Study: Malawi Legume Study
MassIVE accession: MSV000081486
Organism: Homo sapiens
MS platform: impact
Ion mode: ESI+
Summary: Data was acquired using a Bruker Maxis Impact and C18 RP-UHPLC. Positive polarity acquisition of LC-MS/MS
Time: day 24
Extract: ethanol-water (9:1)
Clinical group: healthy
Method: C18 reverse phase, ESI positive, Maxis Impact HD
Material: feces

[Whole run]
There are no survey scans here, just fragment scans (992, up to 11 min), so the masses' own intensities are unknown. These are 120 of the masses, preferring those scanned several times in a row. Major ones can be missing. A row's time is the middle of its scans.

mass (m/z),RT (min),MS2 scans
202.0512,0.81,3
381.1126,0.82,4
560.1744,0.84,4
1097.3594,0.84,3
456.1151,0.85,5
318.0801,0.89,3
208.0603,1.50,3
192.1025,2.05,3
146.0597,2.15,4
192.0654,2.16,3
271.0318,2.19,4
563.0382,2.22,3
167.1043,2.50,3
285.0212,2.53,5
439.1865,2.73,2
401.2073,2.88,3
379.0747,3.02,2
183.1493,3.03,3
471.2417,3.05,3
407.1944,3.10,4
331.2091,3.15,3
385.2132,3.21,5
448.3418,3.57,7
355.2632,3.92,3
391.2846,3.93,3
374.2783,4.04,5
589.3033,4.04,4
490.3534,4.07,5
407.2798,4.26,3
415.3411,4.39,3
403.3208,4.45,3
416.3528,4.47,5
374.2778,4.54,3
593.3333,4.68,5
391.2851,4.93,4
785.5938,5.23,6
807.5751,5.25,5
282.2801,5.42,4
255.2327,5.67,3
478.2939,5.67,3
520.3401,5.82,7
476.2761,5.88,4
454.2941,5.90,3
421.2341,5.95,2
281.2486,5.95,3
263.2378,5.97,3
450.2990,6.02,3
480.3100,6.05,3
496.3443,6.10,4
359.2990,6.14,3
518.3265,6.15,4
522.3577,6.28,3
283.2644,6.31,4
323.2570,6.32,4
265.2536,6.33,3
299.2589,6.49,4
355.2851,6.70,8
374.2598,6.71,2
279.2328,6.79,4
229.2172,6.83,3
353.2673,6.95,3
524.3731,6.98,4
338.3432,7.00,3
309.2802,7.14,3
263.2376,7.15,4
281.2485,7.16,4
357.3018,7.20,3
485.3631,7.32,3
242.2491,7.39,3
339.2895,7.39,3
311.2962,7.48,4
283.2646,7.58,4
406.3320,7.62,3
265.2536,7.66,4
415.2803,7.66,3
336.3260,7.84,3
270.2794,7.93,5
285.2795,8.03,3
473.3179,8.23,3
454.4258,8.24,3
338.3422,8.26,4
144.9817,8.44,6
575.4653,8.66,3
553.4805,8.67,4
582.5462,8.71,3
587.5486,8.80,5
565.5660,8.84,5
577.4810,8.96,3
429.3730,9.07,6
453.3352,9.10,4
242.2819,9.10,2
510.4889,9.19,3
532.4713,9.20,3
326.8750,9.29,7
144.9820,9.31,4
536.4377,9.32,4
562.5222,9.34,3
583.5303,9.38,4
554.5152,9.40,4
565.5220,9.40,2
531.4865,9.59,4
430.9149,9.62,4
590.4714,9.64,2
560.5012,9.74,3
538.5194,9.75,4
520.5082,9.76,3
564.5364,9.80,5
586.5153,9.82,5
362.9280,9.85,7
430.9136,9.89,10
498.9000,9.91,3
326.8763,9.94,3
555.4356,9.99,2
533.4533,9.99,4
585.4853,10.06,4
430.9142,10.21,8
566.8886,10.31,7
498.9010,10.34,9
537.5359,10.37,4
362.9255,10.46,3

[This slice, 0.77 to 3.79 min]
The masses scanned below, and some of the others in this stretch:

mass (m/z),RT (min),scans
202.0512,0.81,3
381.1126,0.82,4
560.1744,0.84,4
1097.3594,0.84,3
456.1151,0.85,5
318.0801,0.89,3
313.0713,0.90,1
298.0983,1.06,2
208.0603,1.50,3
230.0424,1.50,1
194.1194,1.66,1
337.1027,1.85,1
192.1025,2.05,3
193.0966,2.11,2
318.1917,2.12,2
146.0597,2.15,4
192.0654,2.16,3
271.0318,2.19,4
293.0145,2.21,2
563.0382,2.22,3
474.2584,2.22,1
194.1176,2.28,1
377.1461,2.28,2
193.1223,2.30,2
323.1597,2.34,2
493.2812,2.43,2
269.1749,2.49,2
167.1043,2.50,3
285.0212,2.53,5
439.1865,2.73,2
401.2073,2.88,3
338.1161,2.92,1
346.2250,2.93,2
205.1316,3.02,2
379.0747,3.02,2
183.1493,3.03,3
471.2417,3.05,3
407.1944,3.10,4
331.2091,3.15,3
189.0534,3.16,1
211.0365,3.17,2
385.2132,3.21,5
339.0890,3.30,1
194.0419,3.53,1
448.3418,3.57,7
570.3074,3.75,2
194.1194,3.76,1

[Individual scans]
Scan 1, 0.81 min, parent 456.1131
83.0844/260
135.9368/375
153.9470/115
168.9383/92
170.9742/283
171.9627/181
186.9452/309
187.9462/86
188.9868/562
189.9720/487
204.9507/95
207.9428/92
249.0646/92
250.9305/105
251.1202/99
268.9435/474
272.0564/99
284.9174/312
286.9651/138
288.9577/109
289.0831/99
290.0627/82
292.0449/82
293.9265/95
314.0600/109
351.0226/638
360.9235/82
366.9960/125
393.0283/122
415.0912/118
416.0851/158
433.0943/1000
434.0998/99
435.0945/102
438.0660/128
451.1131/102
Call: Fragments with one fitting formula: 83.0844 C6H11+. No formula scored well. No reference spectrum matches.

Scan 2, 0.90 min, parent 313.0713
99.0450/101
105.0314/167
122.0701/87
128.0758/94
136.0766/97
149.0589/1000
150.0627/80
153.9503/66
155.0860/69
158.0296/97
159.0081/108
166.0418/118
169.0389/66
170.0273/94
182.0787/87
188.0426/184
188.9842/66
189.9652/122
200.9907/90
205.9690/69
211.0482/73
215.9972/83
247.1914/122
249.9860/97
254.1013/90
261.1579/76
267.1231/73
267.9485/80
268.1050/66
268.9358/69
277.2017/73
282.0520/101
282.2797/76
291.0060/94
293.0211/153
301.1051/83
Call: Fragments with one fitting formula: 155.0860 C12H11+, 136.0766 C8H10NO+, 99.0450 C5H7O2+. No formula scored well. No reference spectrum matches.

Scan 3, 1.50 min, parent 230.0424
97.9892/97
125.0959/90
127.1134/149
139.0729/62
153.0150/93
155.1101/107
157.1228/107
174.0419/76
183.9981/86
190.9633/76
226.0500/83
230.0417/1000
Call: Composition C10H9NNaO4+; not identified further. Another ion of the same compound would help confirm this.

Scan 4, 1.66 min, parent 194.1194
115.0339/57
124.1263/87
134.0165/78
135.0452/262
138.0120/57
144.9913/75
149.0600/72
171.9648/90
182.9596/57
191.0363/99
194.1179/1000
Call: Composition C11H16NO2+; not identified further. A better scan would help confirm this.

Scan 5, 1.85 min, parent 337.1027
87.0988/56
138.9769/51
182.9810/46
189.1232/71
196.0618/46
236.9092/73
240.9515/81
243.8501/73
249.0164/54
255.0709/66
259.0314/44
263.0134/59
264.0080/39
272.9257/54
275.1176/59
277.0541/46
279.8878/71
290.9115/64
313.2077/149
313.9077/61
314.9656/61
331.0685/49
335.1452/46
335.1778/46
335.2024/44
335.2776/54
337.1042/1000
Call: Best ion formula, uncertain: C18H18NaO5+. Another ion of the same compound would help confirm this.

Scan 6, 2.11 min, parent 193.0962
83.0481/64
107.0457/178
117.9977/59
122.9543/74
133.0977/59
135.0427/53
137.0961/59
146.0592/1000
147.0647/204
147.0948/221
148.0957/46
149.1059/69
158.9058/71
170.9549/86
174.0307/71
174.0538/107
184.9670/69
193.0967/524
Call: Composition C10H13N2O2+; not identified further. A better scan would help confirm this.
Peak assignments: m/z 83.0481 C5H7O+ loss of C5H6N2O; m/z 135.0427 C8H7O2+ loss of C2H6N2; m/z 137.0961 C9H13O+ loss of CN2O; m/z 146.0592 C9H8NO+ loss of CH5NO; m/z 193.0967 precursor

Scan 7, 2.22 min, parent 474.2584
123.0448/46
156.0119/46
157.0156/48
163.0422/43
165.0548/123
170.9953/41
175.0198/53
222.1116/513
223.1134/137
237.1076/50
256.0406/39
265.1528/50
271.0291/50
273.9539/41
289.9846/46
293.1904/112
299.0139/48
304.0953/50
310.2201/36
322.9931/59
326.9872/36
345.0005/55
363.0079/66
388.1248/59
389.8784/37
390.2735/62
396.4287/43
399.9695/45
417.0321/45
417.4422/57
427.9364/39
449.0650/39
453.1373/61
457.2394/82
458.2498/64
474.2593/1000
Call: Tentatively Di-dihydrocaffeoyl spermidine, O=C(CCc1ccc(O)c(O)c1)NCCCCNCCCNC(=O)CCc1ccc(O)c(O)c1 or a related isomer (C25H35N3O6, [M+H]+).
Peak assignments: m/z 123.0448 C7H7O2+; m/z 165.0548 C9H9O3+; m/z 222.1116 C12H16NO3+; m/z 237.1076 C8H17N2O6+; m/z 265.1528 C14H21N2O3+; m/z 293.1904 C21H25O+ loss of C4H11N3O5; m/z 390.2735 C22H36N3O3+ loss of C3O3; m/z 474.2593 precursor
Possible structures for C25H35N3O6 [M+H]+ (probability): 0.22 Di-dihydrocaffeoyl spermidine, O=C(CCc1ccc(O)c(O)c1)NCCCCNCCCNC(=O)CCc1ccc(O)c(O)c1; 0.04 NCCCCN(CCCNC(=O)CCc1ccc(O)c(O)c1)C(=O)CCc1ccc(O)c(O)c1; 0.04 NCCCN(CCCCNC(=O)CCc1ccc(O)c(O)c1)C(=O)CCc1ccc(O)c(O)c1; 0.70 other

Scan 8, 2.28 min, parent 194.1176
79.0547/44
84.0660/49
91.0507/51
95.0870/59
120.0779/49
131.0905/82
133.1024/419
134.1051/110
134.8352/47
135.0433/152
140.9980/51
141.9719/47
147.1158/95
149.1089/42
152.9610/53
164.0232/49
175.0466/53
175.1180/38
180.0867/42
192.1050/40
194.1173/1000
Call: Best ion formula, uncertain: C11H16NO2+.

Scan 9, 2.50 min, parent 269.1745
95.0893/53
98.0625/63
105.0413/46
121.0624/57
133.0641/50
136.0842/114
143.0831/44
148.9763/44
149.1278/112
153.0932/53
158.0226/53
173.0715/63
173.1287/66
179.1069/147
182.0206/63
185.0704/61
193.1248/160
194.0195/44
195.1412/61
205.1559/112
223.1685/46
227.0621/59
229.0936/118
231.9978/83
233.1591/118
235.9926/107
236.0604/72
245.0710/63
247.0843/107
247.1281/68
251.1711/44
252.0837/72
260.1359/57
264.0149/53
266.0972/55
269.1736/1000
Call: Composition C15H25O4+; not identified further. A better scan would help confirm this.

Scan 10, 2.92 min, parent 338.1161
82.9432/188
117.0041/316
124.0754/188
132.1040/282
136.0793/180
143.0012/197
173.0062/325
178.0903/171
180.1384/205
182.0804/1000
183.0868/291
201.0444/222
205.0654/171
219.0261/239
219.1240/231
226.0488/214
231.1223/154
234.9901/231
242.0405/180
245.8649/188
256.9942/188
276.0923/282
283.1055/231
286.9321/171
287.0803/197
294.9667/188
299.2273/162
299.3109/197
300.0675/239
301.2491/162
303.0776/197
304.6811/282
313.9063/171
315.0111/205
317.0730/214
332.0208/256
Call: Precursor loses H2O + NH3 to 303.0776. Formula candidates: C16H18F2N3OS+, score 0.86. Top candidate: [M+H]+ of C16H17F2N3OS. Assuming C16H18F2N3OS+: assigned product ions: 303.0776 C16H13F2N2S+, 283.1055 C14H17F2N2S+, 276.0923 C14H12F2N3O+, 226.0488 C11H10F2NS+, 201.0444 C11H6FN2O+, 136.0793 C5H14NOS+, 124.0754 C7H10NO+. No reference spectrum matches.

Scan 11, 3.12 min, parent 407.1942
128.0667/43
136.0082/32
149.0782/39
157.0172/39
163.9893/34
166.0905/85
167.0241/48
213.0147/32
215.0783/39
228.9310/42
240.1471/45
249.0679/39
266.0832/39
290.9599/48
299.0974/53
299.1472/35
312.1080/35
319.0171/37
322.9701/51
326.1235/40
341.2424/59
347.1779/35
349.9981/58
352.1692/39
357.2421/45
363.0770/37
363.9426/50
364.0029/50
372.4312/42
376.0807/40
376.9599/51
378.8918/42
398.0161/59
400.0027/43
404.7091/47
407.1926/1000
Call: Best ion formula, uncertain: C22H28N2NaO4+. Another ion of the same compound would help confirm this.

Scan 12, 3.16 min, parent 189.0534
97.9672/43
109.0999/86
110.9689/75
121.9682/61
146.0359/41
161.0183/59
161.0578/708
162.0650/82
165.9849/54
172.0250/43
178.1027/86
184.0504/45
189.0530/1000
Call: Composition C11H9O3+; not identified further. A better scan would help confirm this.

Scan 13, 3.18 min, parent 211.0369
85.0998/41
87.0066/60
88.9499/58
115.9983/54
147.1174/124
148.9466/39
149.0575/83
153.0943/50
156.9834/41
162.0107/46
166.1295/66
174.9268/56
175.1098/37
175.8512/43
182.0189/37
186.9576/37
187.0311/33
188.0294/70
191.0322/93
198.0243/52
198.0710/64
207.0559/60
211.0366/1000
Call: Composition C11H8NaO3+; not identified further. Another ion of the same compound would help confirm this.

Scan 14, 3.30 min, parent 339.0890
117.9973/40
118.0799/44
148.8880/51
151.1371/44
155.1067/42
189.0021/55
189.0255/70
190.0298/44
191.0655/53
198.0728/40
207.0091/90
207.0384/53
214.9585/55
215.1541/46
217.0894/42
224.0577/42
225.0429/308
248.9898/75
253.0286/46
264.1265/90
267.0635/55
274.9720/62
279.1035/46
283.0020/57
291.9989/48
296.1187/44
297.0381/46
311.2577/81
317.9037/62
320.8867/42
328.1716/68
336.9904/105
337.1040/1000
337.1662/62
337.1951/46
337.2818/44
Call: Reads as siloxane background ion. A better scan would help confirm this.

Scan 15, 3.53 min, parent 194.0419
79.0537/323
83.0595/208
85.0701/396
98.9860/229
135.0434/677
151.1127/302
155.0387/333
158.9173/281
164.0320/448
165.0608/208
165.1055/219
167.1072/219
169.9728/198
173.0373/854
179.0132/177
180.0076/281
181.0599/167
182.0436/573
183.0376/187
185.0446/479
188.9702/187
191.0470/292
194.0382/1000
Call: Precursor loses CH2O to 164.0320. No formula scored well. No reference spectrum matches.

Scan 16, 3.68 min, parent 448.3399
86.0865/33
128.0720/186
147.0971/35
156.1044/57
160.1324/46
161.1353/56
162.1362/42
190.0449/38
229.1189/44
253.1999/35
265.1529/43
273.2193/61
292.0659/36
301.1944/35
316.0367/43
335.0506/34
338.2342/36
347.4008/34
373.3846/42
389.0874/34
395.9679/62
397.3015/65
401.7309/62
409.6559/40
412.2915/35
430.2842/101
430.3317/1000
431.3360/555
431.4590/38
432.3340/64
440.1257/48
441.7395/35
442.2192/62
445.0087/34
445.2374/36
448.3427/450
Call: Composition C27H46NO4+; not identified further. A better scan would help confirm this.
Peak assignments: m/z 128.0720 C6H10NO2+; m/z 160.1324 C8H18NO2+; m/z 273.2193 C19H29O+ loss of C8H17NO3; m/z 430.3317 C27H44NO3+ loss of H2O; m/z 448.3427 precursor

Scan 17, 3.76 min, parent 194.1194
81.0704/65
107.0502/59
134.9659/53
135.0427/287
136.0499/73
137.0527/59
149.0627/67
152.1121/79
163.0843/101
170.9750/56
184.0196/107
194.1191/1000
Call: Best ion formula, uncertain: C11H16NO2+. A better scan would help confirm this.

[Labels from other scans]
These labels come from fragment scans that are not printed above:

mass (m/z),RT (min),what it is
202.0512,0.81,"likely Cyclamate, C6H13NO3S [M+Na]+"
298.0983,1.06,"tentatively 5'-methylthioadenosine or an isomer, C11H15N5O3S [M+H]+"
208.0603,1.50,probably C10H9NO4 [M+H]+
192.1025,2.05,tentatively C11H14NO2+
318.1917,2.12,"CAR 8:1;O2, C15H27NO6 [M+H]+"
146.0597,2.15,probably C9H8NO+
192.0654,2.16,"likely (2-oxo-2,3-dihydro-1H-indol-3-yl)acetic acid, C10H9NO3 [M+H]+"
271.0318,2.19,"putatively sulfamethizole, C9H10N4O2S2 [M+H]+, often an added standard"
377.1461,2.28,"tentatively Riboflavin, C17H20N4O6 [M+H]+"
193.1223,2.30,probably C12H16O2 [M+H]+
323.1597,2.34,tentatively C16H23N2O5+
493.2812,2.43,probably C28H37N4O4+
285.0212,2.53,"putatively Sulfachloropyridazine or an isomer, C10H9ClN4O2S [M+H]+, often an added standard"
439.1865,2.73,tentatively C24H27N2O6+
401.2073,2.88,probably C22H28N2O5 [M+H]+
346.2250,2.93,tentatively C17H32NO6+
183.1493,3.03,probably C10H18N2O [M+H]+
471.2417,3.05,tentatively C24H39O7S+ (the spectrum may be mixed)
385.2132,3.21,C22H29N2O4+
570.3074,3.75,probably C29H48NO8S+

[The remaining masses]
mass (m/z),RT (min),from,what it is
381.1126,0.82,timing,probably [2M+Na]+ of the molecule that gives 202.0512 (likely Cyclamate)
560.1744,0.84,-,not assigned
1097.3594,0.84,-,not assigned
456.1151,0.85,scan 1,not assigned
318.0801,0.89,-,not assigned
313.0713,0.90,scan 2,not assigned
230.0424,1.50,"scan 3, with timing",probably [M+Na]+ of the molecule that gives 208.0603 (C10H9NO4)
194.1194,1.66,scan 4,probably C11H16NO2+
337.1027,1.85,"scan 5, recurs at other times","tentatively C18H18NaO5+ (perhaps background, or a peak's tail)"
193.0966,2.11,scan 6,probably C10H13N2O2+
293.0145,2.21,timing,"probably [M+Na]+ of the molecule that gives 271.0318 (putatively sulfamethizole), often an added standard"
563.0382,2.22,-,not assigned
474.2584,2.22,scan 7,"tentatively Di-dihydrocaffeoyl spermidine or an isomer, C25H35N3O6 [M+H]+"
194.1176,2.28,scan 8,tentatively C11H16NO2+
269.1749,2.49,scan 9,probably C15H25O4+
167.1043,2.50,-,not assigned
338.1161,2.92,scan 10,not assigned
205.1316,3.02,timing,probably [M+Na]+ of the molecule that gives 183.1493 (C10H18N2O)
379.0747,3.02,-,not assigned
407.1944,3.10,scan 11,tentatively C22H28N2NaO4+
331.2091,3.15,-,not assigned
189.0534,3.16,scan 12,probably C11H9O3+
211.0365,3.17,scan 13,probably C11H8NaO3+
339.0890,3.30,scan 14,probably a siloxane background ion
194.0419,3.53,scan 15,not assigned
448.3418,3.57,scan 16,probably C27H46NO4+
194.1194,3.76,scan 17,tentatively C11H16NO2+

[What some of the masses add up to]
- At 0.81 min, 2 masses probably come from one molecule, likely Cyclamate (C6H13NO3S): 202.0512 [M+Na]+ and 381.1126 [2M+Na]+.
- At 1.50 min, 2 masses probably come from one molecule, C10H9NO4: 208.0603 [M+H]+ and 230.0424 [M+Na]+.
- At 2.19 min, 2 masses probably come from one molecule, putatively sulfamethizole (C9H10N4O2S2), often an added standard: 271.0318 [M+H]+ and 293.0145 [M+Na]+.
- At 3.03 min, 2 masses probably come from one molecule, C10H18N2O: 183.1493 [M+H]+ and 205.1316 [M+Na]+.